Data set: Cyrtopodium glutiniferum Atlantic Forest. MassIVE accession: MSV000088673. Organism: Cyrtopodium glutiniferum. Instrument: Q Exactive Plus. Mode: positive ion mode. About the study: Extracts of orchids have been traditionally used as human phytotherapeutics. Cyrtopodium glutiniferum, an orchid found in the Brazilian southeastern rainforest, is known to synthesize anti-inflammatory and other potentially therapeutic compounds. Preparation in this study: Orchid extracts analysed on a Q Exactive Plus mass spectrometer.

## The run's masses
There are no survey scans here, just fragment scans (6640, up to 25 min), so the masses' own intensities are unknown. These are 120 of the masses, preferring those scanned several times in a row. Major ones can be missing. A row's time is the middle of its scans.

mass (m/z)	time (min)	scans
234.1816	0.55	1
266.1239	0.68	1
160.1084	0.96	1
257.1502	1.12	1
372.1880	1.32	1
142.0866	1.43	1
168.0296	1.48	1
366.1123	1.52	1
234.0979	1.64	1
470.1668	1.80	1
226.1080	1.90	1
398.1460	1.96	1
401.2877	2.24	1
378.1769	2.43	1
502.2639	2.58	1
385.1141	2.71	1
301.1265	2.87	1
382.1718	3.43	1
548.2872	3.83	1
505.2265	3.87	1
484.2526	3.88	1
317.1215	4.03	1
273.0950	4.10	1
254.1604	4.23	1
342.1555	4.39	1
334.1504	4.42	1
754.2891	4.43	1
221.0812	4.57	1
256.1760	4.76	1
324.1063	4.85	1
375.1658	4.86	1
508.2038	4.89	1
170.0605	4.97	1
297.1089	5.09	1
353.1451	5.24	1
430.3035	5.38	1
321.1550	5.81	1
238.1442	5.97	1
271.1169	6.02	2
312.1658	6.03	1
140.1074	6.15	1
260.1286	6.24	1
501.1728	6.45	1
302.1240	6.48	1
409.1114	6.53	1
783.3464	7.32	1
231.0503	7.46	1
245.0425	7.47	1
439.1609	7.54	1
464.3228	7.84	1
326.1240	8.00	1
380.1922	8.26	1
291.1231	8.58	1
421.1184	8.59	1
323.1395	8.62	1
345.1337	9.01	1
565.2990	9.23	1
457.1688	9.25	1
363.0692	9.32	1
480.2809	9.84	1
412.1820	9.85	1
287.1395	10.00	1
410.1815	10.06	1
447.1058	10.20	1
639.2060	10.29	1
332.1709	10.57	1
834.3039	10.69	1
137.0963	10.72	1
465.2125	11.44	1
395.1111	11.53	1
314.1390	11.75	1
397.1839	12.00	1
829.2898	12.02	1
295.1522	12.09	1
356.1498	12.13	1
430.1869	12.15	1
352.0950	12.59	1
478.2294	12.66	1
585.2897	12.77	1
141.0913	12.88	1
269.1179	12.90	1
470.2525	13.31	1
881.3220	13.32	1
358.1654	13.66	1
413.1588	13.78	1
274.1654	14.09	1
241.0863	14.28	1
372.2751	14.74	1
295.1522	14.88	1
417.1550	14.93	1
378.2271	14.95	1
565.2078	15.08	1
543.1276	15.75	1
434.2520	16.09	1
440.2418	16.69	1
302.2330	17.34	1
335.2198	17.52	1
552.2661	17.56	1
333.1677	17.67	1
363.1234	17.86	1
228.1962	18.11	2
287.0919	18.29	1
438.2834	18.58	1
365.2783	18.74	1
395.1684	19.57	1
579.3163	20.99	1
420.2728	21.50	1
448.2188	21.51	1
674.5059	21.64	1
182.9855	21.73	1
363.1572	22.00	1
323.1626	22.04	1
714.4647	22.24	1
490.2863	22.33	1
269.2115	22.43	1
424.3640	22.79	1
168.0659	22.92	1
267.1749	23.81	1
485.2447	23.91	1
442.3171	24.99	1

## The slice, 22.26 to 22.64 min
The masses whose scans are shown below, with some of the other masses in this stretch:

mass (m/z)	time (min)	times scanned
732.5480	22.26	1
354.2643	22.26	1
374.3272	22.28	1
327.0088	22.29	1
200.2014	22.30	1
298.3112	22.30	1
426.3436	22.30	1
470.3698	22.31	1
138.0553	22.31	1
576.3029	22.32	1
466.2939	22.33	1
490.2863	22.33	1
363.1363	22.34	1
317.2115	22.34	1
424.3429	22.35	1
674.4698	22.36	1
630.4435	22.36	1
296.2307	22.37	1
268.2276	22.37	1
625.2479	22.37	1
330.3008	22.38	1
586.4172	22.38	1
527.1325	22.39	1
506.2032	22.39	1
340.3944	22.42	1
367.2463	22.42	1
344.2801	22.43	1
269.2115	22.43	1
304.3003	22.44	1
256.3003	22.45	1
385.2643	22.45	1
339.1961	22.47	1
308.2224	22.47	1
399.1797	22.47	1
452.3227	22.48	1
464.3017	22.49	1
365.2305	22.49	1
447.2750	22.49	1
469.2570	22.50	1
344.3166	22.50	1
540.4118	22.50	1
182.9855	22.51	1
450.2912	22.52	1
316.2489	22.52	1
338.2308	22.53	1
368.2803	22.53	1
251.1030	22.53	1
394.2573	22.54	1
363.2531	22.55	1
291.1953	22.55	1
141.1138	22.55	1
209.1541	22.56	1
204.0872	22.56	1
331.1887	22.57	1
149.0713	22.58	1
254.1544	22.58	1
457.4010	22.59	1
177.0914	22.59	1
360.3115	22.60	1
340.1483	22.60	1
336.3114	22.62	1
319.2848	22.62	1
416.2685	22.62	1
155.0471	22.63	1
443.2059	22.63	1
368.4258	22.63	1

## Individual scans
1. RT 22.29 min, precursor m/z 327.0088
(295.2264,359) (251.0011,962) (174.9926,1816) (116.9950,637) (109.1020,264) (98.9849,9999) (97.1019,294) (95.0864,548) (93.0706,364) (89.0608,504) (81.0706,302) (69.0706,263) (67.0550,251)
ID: Tentative composition C9H19Cl3O4P+.

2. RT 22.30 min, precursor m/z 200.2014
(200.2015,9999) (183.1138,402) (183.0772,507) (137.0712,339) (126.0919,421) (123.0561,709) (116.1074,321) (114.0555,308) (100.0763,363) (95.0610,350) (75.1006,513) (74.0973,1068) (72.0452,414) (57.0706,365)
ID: Likely formula C12H25NO ([M+H]+, ion C12H26NO+).

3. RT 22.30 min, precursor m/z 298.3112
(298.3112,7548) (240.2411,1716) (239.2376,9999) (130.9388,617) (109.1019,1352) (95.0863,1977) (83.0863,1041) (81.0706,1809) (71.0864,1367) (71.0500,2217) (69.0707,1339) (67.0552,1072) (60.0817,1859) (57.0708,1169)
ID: Likely formula C19H40NO ([M]+, ion C19H40NO+). (p = 0.74).
Fragment ions:
- 298.3112: C19H40NO+ precursor
- 239.2376: C16H31O+ loss of C3H9N
- 109.1019: C8H13+
- 95.0863: C7H11+
- 83.0863: C6H11+
- 81.0706: C6H9+
- 71.0864: C5H11+
- 71.0500: C4H7O+
- 69.0707: C5H9+
- 67.0552: C5H7+
- 60.0817: C3H10N+
- 57.0708: C4H9+
Chance of each structure for C19H40NO [M]+:
- CCCCCCCCCCCCC(=O)CCC[N+](C)(C)C (in silico) (0.15)
- trimethyl(5-oxohexadecyl)azanium, CCCCCCCCCCCC(=O)CCCC[N+](C)(C)C (0.05)
- none of these (0.80)

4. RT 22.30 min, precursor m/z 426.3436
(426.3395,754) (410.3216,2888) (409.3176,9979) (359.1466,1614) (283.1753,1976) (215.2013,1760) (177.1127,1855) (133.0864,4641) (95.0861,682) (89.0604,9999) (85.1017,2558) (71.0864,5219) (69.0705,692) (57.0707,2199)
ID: Tentatively CCCCCCCCCOCCOCCOCCOCCOCCOCCO (C21H44O7, [M+NH4]+). (p = 0.59). Likely class: Organooxygen compounds.
Fragment ions:
- 409.3176: C21H45O7+ loss of NH3
- 215.2013: C13H27O2+
- 177.1127: C8H17O4+
- 133.0864: C6H13O3+
- 95.0861: C7H11+
- 89.0604: C4H9O2+
- 85.1017: C6H13+
- 71.0864: C5H11+
- 69.0705: C5H9+
- 57.0707: C4H9+
Chance of each structure for C21H44O7 [M+NH4]+:
- CCCCCCCCCOCCOCCOCCOCCOCCOCCO (0.59)
- none of these (0.41)

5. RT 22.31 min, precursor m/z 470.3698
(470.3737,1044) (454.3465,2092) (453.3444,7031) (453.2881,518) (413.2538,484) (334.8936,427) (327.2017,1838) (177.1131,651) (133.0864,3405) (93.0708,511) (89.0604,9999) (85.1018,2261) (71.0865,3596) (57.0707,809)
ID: Tentatively CCCCCCCCCOCCOCCOCCOCCOCCOCCOCCO or a related isomer (C23H48O8, [M+NH4]+). (p = 0.52).
Fragment ions:
- 470.3737: C23H52NO8+ precursor
- 453.3444: C23H49O8+ loss of NH3
- 177.1131: C8H17O4+
- 133.0864: C6H13O3+
- 93.0708: C7H9+
- 89.0604: C4H9O2+
- 85.1018: C6H13+
- 71.0865: C5H11+
- 57.0707: C4H9+
Chance of each structure for C23H48O8 [M+NH4]+:
- CCCCCCCCCOCCOCCOCCOCCOCCOCCOCCO (0.39)
- none of these (0.61)

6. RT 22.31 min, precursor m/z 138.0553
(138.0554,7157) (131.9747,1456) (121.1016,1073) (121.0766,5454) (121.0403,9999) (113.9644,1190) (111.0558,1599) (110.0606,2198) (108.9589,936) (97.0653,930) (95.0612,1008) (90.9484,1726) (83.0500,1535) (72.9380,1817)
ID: Tentative composition C7H8NO2+. Possibly formed in the source. Much of the strong signal is not assigned to this ion.

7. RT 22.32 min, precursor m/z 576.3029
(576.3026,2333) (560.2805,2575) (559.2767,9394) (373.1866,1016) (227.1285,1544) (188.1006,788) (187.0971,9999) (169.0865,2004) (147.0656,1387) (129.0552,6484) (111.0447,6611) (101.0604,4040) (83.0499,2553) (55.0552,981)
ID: Likely formula C27H42O12 ([M+NH4]+, ion C27H46NO12+). (p = 0.89).
Fragment ions:
- 576.3026: C27H46NO12+ precursor
- 559.2767: C27H43O12+ loss of NH3
- 373.1866: C18H29O8+
- 227.1285: C12H19O4+
- 187.0971: C9H15O4+
- 169.0865: C9H13O3+
- 147.0656: C6H11O4+
- 129.0552: C6H9O3+
- 111.0447: C6H7O2+
- 101.0604: C5H9O2+
- 83.0499: C5H7O+
- 55.0552: C4H7+

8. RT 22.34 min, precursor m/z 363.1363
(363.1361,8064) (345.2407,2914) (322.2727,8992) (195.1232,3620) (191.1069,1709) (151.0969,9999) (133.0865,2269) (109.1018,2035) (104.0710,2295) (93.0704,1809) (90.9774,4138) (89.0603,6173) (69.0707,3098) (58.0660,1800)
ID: Fragments with one fitting formula: 133.0865 C6H13O3+, 109.1018 C8H13+, 104.0710 C4H10NO2+, 93.0704 C7H9+, 89.0603 C4H9O2+, 69.0707 C5H9+. Often a marker: 133.0865 (polyethylene glycol unit), 89.0603 (polyethylene glycol unit); isomers are possible. Formula: undetermined. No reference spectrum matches.

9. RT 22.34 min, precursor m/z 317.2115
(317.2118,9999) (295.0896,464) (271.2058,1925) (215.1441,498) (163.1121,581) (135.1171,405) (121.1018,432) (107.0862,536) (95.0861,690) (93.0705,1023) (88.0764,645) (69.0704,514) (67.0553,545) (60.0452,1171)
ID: Likely formula C20H28O3 ([M+H]+, ion C20H29O3+). (p = 0.84).
Fragment ions:
- 317.2118: C20H29O3+ precursor
- 215.1441: C15H19O+ loss of C5H10O2
- 163.1121: C11H15O+ loss of C9H14O2
- 135.1171: C10H15+ loss of C10H14O3
- 121.1018: C9H13+ loss of C11H16O3
- 107.0862: C8H11+
- 95.0861: C7H11+
- 93.0705: C7H9+
- 69.0704: C5H9+
- 67.0553: C5H7+
Chance of each structure for C20H28O3 [M+H]+:
- C=C1CCC2C(C)(C(=O)O)CCCC2(C)C1CCc1ccoc1 (0.06)
- C=CC1(C)CC2CCC3C(C)(C(=O)O)CCCC3(C)C2=CC1=O (0.04)
- 4beta-Carboxy-19-nortotarol, CC(C)c1c(O)ccc2c1CCC1C(C)(C(=O)O)CCCC21C (0.04)
- Hardwickic acid, CC1CCC2(C)C(C(=O)O)=CCCC2C1(C)CCc1ccoc1 (0.03)
- none of these (0.83)

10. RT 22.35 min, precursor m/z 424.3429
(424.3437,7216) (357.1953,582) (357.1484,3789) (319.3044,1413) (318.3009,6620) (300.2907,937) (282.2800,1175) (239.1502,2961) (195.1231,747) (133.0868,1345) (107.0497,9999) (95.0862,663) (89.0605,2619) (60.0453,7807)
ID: The ion is C25H46NO4+. (p = 1.00).
Fragment ions:
- 424.3437: C25H46NO4+ precursor
- 300.2907: C18H38NO2+ loss of C7H8O2
- 282.2800: C18H36NO+ loss of C7H10O3
- 107.0497: C7H7O+
- 95.0862: C7H11+
- 60.0453: C2H6NO+

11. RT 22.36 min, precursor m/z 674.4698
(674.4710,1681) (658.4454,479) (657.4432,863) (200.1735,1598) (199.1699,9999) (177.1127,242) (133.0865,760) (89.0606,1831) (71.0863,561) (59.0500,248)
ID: [M+NH4]+ of C32H64O13, probably CCCCCCCCCC(=O)OCCOCCOCCOCCOCCOCCOCCOCCOCCOCCOCCO. (p = 0.76). Likely class: Fatty Acyls.
Fragment ions:
- 674.4710: C32H68NO13+ precursor
- 199.1699: C12H23O2+ (piece *CCOC(=O)CCCCCCCCC)
- 133.0865: C6H13O3+ (piece *CCOCCOCCO)
- 89.0606: C4H9O2+ (piece *CCOCCO)
- 71.0863: C5H11+ (piece *CCCCC)
Chance of each structure for C32H64O13 [M+NH4]+:
- CCCCCCCCCC(=O)OCCOCCOCCOCCOCCOCCOCCOCCOCCOCCOCCO (0.76)
- none of these (0.24)

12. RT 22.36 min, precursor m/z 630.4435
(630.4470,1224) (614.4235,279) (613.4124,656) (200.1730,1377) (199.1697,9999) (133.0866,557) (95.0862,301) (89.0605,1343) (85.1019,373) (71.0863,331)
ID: [M+NH4]+ of C30H60O12, probably CCCCCCCCCC(=O)OCCOCCOCCOCCOCCOCCOCCOCCOCCOCCO. (p = 0.74). Likely class: Fatty Acyls.
Fragment ions:
- 630.4470: C30H64NO12+ precursor
- 199.1697: C12H23O2+ (piece *CCOC(=O)CCCCCCCCC)
- 133.0866: C6H13O3+ (piece *CCOCCOCCO)
- 89.0605: C4H9O2+ (piece *CCOCCO)
Chance of each structure for C30H60O12 [M+NH4]+:
- CCCCCCCCCC(=O)OCCOCCOCCOCCOCCOCCOCCOCCOCCOCCO (0.74)
- none of these (0.26)

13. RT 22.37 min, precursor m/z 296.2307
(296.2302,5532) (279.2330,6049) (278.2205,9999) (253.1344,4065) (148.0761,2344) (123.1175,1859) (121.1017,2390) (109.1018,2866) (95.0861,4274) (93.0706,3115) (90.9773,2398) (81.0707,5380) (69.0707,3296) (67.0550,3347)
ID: Mass differences fit H2O to 278.2205. Fragments with one fitting formula: 95.0861 C7H11+, 93.0706 C7H9+, 81.0707 C6H9+, 69.0707 C5H9+, 67.0550 C5H7+. Formula: undetermined. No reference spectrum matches.

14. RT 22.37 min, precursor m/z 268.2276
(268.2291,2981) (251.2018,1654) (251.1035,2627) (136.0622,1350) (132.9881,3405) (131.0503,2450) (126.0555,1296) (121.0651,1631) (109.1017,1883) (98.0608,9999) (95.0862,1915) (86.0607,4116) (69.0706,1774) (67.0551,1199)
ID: The ion is C16H30NO2+. (p = 0.96).
Fragment ions:
- 268.2291: C16H30NO2+ precursor
- 251.2018: C16H27O2+ loss of NH3
- 126.0555: C6H8NO2+ loss of C10H22
- 121.0651: C8H9O+
- 109.1017: C8H13+ loss of C8H17NO2
- 98.0608: C5H8NO+ loss of C11H22O
- 95.0862: C7H11+ loss of C9H19NO2
- 86.0607: C4H8NO+ loss of C12H22O
- 69.0706: C5H9+ loss of C11H21NO2
- 67.0551: C5H7+

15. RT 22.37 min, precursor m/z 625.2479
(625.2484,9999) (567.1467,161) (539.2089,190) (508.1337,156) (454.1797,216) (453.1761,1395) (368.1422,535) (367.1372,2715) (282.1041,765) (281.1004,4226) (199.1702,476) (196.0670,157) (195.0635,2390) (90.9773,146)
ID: Tentatively CC1CC(=O)OC(C)CC(=O)OC(C)CC(=O)OC(C)CC(=O)OC(C)CC(=O)OC(C)CC(=O)OC(C)CC(=O)O1 (C28H42O14, [M+Na]+). (p = 0.58). Likely class: Carboxylic acids and derivatives.
Fragment ions:
- 625.2484: C28H42NaO14+ precursor
- 453.1761: C20H30NaO10+ loss of C8H12O4
- 367.1372: C16H24NaO8+
- 281.1004: C12H18NaO6+
- 199.1702: C12H23O2+
- 195.0635: C8H12NaO4+
Chance of each structure for C28H42O14 [M+Na]+:
- CC1CC(=O)OC(C)CC(=O)OC(C)CC(=O)OC(C)CC(=O)OC(C)CC(=O)OC(C)CC(=O)OC(C)CC(=O)O1 (0.58)
- CCC1OC(=O)C(CC)OC(=O)C(CC)OC(=O)C(CC)OC(=O)C(CC)OC(=O)C(CC)OC(=O)C(CC)OC1=O (0.06)
- none of these (0.36)

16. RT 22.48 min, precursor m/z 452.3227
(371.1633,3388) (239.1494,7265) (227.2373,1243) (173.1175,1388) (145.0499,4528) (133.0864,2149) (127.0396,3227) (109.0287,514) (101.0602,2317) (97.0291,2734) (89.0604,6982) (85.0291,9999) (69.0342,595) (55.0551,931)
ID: Likely formula C22H42O8 ([M+NH4]+, ion C22H46NO8+). (p = 0.99).
Fragment ions:
- 239.1494: C10H23O6+
- 227.2373: C15H31O+
- 173.1175: C9H17O3+
- 145.0499: C6H9O4+
- 133.0864: C6H13O3+
- 127.0396: C6H7O3+
- 109.0287: C6H5O2+
- 101.0602: C5H9O2+
- 97.0291: C5H5O2+
- 89.0604: C4H9O2+
- 85.0291: C4H5O2+
- 69.0342: C4H5O+
- 55.0551: C4H7+
Chance of each structure for C22H42O8 [M+NH4]+:
- CCCCCCCCCCCCCCC(OC1OC(CO)C(O)C(O)C1O)C(=O)O (in silico) (0.12)
- none of these (0.88)

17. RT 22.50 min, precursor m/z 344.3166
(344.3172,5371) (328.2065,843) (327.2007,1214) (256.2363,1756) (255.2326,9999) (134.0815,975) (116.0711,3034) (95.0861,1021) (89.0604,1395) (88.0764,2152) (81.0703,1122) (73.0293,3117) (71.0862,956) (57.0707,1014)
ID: The ion is C20H42NO3+. (p = 0.98).
Fragment ions:
- 344.3172: C20H42NO3+ precursor
- 255.2326: C16H31O2+ loss of C4H11NO
- 134.0815: C5H12NO3+
- 116.0711: C5H10NO2+
- 95.0861: C7H11+
- 88.0764: C4H10NO+
- 81.0703: C6H9+
- 73.0293: C3H5O2+
- 71.0862: C5H11+
- 57.0707: C4H9+

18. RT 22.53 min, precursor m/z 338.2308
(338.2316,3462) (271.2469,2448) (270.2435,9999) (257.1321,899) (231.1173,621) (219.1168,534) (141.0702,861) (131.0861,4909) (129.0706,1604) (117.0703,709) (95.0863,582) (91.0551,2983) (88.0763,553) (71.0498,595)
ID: Likely formula C17H33NO4 ([M+Na]+, ion C17H33NNaO4+). (p = 0.90). Likely class: Fatty Acyls. This ion alone may not settle the call.
Fragment ions:
- 338.2316: C17H33NNaO4+ precursor
- 270.2435: C16H32NO2+ loss of CHNaO2
- 141.0702: C11H9+
- 131.0861: C10H11+
- 129.0706: C10H9+
- 117.0703: C9H9+
- 95.0863: C7H11+
- 91.0551: C7H7+
- 88.0763: C4H10NO+
- 71.0498: C4H7O+

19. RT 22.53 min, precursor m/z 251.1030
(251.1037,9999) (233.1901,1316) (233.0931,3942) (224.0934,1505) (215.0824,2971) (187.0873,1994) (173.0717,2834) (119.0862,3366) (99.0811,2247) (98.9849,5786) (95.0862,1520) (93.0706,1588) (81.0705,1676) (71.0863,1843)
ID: Tentative composition C12H15N2O4+. (p = 0.65).
Fragment ions:
- 251.1037: C12H15N2O4+ precursor
- 233.0931: C12H13N2O3+ loss of H2O
- 224.0934: C11H14NO4+ loss of HCN
- 215.0824: C12H11N2O2+ loss of 2 H2O
- 187.0873: C11H11N2O+ loss of CH2O2 + H2O
- 173.0717: C10H9N2O+ loss of C2H6O3
- 119.0862: C9H11+ loss of C3H4N2O4
- 99.0811: C6H11O+ loss of C6H4N2O3
- 95.0862: C7H11+ loss of C5H4N2O4
- 93.0706: C7H9+ loss of C5H6N2O4
- 81.0705: C6H9+ loss of C6H6N2O4
- 71.0863: C5H11+ loss of C7H4N2O4

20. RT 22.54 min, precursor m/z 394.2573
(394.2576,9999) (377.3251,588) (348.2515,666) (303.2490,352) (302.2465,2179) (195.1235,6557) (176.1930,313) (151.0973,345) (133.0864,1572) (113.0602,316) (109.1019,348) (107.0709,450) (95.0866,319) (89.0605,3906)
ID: Tentative composition C20H37NNaO5+. (p = 0.51).
Fragment ions:
- 394.2576: C20H37NNaO5+ precursor
- 302.2465: C18H33NNaO+ loss of C2H4O4
- 195.1235: C8H19O5+ loss of C12H18NNa
- 151.0973: C6H15O4+
- 113.0602: C6H9O2+
- 109.1019: C8H13+
- 107.0709: C4H11O3+
- 95.0866: C7H11+

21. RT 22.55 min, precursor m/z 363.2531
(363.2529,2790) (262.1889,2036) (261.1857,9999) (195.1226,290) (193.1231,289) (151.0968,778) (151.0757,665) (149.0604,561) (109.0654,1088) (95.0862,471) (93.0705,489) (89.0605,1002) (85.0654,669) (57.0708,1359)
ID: The ion is C22H35O4+. (p = 1.00).
Fragment ions:
- 363.2529: C22H35O4+ precursor
- 261.1857: C17H25O2+ loss of C5H10O2
- 151.0968: C6H15O4+
- 151.0757: C9H11O2+
- 149.0604: C9H9O2+
- 109.0654: C7H9O+
- 95.0862: C7H11+
- 93.0705: C7H9+
- 85.0654: C5H9O+
- 57.0708: C4H9+

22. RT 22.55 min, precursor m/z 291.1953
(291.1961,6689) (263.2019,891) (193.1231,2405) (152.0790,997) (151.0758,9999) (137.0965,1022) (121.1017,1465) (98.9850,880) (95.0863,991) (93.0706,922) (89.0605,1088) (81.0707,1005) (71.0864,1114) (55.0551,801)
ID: Ranked ion formulas (unconfirmed): C18H27O3+, score 0.86. Assuming C18H27O3+: fragments: 263.2019 C17H27O2+, 193.1231 C12H17O2+, 151.0758 C9H11O2+, 137.0965 C9H13O+, 121.1017 C9H13+, 95.0863 C7H11+, 93.0706 C7H9+, 81.0707 C6H9+, 71.0864 C5H11+, 55.0551 C4H7+. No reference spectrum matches.

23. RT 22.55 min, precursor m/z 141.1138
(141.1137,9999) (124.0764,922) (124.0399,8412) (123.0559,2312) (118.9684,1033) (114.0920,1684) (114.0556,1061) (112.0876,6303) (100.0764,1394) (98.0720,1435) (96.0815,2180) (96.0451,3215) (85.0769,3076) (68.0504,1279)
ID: Likely formula C6H12N4 ([M+H]+, ion C6H13N4+).

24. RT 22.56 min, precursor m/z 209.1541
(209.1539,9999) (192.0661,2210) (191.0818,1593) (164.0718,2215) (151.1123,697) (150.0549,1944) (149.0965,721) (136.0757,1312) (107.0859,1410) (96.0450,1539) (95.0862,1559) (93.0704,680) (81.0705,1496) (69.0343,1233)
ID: Tentative composition C13H21O2+. (p = 0.80).
Fragment ions:
- 209.1539: C13H21O2+ precursor
- 151.1123: C10H15O+ loss of C3H6O
- 149.0965: C10H13O+ loss of C3H8O
- 107.0859: C8H11+ loss of C5H10O2
- 95.0862: C7H11+ loss of C6H10O2
- 93.0704: C7H9+ loss of C6H12O2
- 81.0705: C6H9+ loss of C7H12O2
- 69.0343: C4H5O+ loss of C9H16O

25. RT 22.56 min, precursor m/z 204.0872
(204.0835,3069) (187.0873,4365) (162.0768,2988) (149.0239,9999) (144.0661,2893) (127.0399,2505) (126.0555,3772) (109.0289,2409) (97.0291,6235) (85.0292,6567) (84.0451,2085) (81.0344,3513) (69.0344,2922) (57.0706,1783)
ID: The ion is C8H14NO5+. (p = 0.99).
Fragment ions:
- 162.0768: C6H12NO4+ loss of C2H2O
- 144.0661: C6H10NO3+ loss of C2H4O2
- 127.0399: C6H7O3+ loss of C2H7NO2
- 126.0555: C6H8NO2+ loss of C2H6O3
- 109.0289: C6H5O2+
- 97.0291: C5H5O2+ loss of C3H9NO3
- 85.0292: C4H5O2+ loss of C4H9NO3
- 84.0451: C4H6NO+ loss of C4H8O4
- 81.0344: C5H5O+ loss of C3H9NO4
- 69.0344: C4H5O+ loss of C4H9NO4
- 57.0706: C4H9+ loss of C4H5NO5

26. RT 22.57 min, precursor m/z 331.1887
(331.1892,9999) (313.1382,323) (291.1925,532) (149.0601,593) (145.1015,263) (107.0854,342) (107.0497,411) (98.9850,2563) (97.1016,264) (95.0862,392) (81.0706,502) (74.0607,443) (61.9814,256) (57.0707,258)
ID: Likely formula C18H28O4 ([M+Na]+, ion C18H28NaO4+). A better scan would help confirm this. (p = 0.72).
Fragment ions:
- 331.1892: C18H28NaO4+ precursor
- 149.0601: C9H9O2+ loss of C9H19NaO2
- 145.1015: C11H13+ loss of C7H15NaO4
- 107.0854: C8H11+
- 107.0497: C7H7O+
- 97.1016: C7H13+
- 95.0862: C7H11+
- 81.0706: C6H9+
- 57.0707: C4H9+
Chance of each structure for C18H28O4 [M+Na]+:
- 5-O-Methylembelin, CCCCCCCCCCCC1=C(O)C(=O)C=C(OC)C1=O (0.24)
- none of these (0.76)

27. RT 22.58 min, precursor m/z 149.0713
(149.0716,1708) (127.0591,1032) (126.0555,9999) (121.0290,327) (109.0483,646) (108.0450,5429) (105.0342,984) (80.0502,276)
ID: Tentative composition C8H9N2O+. Much of the strong signal is not assigned to this ion.

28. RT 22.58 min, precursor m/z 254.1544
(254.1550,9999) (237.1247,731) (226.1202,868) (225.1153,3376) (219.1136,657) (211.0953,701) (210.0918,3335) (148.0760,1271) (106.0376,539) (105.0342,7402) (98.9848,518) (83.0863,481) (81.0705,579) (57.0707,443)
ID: [M+H]+ of C17H19NO, probably [4-(diethylamino)phenyl]-phenylmethanone, CCN(CC)c1ccc(C(=O)c2ccccc2)cc1. (p = 0.72).
Fragment ions:
- 254.1550: C17H20NO+ precursor
- 225.1153: C15H15NO+•
- 210.0918: C14H12NO+ loss of C3H8
- 148.0760: C9H10NO+ loss of C8H10
- 105.0342: C7H5O+ benzoyl
- 83.0863: C6H11+ loss of C11H9NO
- 81.0705: C6H9+ loss of C11H11NO
- 57.0707: C4H9+ loss of C13H11NO
Chance of each structure for C17H19NO [M+H]+:
- [4-(diethylamino)phenyl]-phenylmethanone, CCN(CC)c1ccc(C(=O)c2ccccc2)cc1 (0.72)
- none of these (0.28)

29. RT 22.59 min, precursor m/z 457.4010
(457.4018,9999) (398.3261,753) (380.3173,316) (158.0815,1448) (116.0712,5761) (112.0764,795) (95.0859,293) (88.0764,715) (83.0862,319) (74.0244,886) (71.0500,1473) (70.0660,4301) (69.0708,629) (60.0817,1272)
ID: Tentative composition C26H53N2O4+. (p = 0.56).
Fragment ions:
- 457.4018: C26H53N2O4+ precursor
- 380.3173: C23H42NO3+
- 158.0815: C7H12NO3+
- 116.0712: C5H10NO2+
- 112.0764: C6H10NO+
- 95.0859: C7H11+
- 88.0764: C4H10NO+
- 83.0862: C6H11+
- 74.0244: C2H4NO2+
- 71.0500: C4H7O+
- 70.0660: C4H8N+
- 69.0708: C5H9+
- 60.0817: C3H10N+

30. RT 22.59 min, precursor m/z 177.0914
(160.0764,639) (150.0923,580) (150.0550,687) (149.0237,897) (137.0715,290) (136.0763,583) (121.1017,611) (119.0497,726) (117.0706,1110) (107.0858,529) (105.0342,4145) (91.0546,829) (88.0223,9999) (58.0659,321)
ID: The ion is C11H13O2+.

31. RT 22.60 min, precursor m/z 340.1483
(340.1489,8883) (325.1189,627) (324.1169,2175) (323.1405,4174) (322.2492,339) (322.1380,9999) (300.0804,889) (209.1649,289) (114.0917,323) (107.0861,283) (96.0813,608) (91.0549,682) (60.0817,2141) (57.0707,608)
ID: Mass differences fit H2O to 322.1380. Fragments with one fitting formula: 96.0813 C6H10N+, 91.0549 C7H7+, 57.0707 C4H9+. Formula: undetermined. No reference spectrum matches.

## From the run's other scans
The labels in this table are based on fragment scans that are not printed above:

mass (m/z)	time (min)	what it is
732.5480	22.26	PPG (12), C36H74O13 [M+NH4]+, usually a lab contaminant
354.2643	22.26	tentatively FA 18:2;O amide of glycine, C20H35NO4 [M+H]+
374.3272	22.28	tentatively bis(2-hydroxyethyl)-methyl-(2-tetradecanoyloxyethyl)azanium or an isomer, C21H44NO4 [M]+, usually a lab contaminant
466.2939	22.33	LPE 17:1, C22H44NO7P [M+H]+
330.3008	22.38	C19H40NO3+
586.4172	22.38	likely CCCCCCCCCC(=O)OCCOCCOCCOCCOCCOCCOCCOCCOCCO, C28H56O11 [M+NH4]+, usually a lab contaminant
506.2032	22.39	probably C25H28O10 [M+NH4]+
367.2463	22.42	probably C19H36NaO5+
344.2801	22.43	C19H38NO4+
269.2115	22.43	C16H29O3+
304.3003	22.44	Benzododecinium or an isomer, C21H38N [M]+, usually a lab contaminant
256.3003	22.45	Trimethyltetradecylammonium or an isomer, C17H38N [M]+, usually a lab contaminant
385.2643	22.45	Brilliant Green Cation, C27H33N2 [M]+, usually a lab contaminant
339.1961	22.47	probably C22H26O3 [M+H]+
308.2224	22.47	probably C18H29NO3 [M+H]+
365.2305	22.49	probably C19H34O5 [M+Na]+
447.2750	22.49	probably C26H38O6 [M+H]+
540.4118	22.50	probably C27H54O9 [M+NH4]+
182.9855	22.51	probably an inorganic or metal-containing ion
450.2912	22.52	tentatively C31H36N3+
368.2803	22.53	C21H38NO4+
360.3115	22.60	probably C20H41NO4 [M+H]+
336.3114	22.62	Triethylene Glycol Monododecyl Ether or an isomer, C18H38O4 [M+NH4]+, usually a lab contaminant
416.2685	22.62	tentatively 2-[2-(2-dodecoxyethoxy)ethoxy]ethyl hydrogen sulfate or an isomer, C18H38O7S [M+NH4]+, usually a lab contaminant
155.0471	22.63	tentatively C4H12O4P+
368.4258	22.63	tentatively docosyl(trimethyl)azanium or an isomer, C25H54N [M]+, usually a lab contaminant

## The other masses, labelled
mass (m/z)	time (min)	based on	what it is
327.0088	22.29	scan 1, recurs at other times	tentatively C9H19Cl3O4P+ (perhaps background, or a peak's tail)
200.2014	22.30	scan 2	probably C12H25NO [M+H]+
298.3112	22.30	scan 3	probably C19H40NO [M]+
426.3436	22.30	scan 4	tentatively CCCCCCCCCOCCOCCOCCOCCOCCOCCO, C21H44O7 [M+NH4]+, usually a lab contaminant
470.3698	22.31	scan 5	tentatively CCCCCCCCCOCCOCCOCCOCCOCCOCCOCCO or an isomer, C23H48O8 [M+NH4]+, usually a lab contaminant
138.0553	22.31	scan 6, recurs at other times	tentatively C7H8NO2+ (the spectrum may be mixed) (perhaps background, or a peak's tail)
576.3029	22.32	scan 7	probably C27H42O12 [M+NH4]+
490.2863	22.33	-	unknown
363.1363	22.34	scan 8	unknown
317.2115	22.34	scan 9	probably C20H28O3 [M+H]+
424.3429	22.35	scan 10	C25H46NO4+
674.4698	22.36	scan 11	likely CCCCCCCCCC(=O)OCCOCCOCCOCCOCCOCCOCCOCCOCCOCCOCCO, C32H64O13 [M+NH4]+, usually a lab contaminant
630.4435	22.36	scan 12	likely CCCCCCCCCC(=O)OCCOCCOCCOCCOCCOCCOCCOCCOCCOCCO, C30H60O12 [M+NH4]+, usually a lab contaminant
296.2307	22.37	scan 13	unknown
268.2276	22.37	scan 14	C16H30NO2+
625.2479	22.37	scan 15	tentatively CC1CC(=O)OC(C)CC(=O)OC(C)CC(=O)OC(C)CC(=O)OC(C)CC(=O)OC(C)CC(=O)OC(C)CC(=O)O1, C28H42O14 [M+Na]+, usually a lab contaminant
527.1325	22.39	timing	probably [M+K]+ of the molecule that gives 506.2032 (C25H28O10)
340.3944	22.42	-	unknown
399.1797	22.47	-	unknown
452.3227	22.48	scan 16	probably C22H42O8 [M+NH4]+
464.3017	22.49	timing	probably [M+NH4]+ of the molecule that gives 447.2750 (C26H38O6)
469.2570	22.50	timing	probably [M+Na]+ of the molecule that gives 447.2750 (C26H38O6)
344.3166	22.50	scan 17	C20H42NO3+
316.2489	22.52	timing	probably [M+H]+ of the molecule that gives 338.2308 (C17H33NO4)
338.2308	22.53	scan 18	probably C17H33NO4 [M+Na]+
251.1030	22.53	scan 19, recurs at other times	tentatively C12H15N2O4+ (perhaps background, or a peak's tail)
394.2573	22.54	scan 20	tentatively C20H37NNaO5+
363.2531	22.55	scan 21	C22H35O4+
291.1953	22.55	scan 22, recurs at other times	unknown (perhaps background, or a peak's tail)
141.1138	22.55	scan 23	probably C6H12N4 [M+H]+
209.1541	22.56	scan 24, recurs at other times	tentatively C13H21O2+ (perhaps background, or a peak's tail)
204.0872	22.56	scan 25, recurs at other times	C8H14NO5+ (perhaps background, or a peak's tail)
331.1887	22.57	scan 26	probably C18H28O4 [M+Na]+
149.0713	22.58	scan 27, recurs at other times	tentatively C8H9N2O+ (the spectrum may be mixed) (perhaps background, or a peak's tail)
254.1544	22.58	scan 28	likely [4-(diethylamino)phenyl]-phenylmethanone, C17H19NO [M+H]+, usually a lab contaminant
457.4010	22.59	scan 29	tentatively C26H53N2O4+
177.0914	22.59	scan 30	probably C11H13O2+
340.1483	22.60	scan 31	unknown
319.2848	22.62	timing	probably [M+H]+ of the molecule that gives 336.3114 (Triethylene Glycol Monododecyl Ether or an isomer), usually a lab contaminant
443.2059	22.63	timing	probably [M+2Na-H]+ of the molecule that gives 416.2685 (C18H38O7S), usually a lab contaminant

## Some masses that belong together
- At 22.39 min, 2 masses probably come from one molecule, C25H28O10: 506.2032 [M+NH4]+ and 527.1325 [M+K]+.
- At 22.49 min, 3 masses probably come from one molecule, C26H38O6: 447.2750 [M+H]+, 469.2570 [M+Na]+ and 464.3017 [M+NH4]+.
- At 22.53 min, 2 masses probably come from one molecule, C17H33NO4: 338.2308 [M+Na]+ and 316.2489 [M+H]+.
- At 22.62 min, 2 masses probably come from one molecule, Triethylene Glycol Monododecyl Ether or an isomer (C18H38O4), usually a lab contaminant: 336.3114 [M+NH4]+ and 319.2848 [M+H]+.
- At 22.62 min, 2 masses probably come from one molecule, tentatively 2-[2-(2-dodecoxyethoxy)ethoxy]ethyl hydrogen sulfate or an isomer (C18H38O7S), usually a lab contaminant: 416.2685 [M+NH4]+ and 443.2059 [M+2Na-H]+.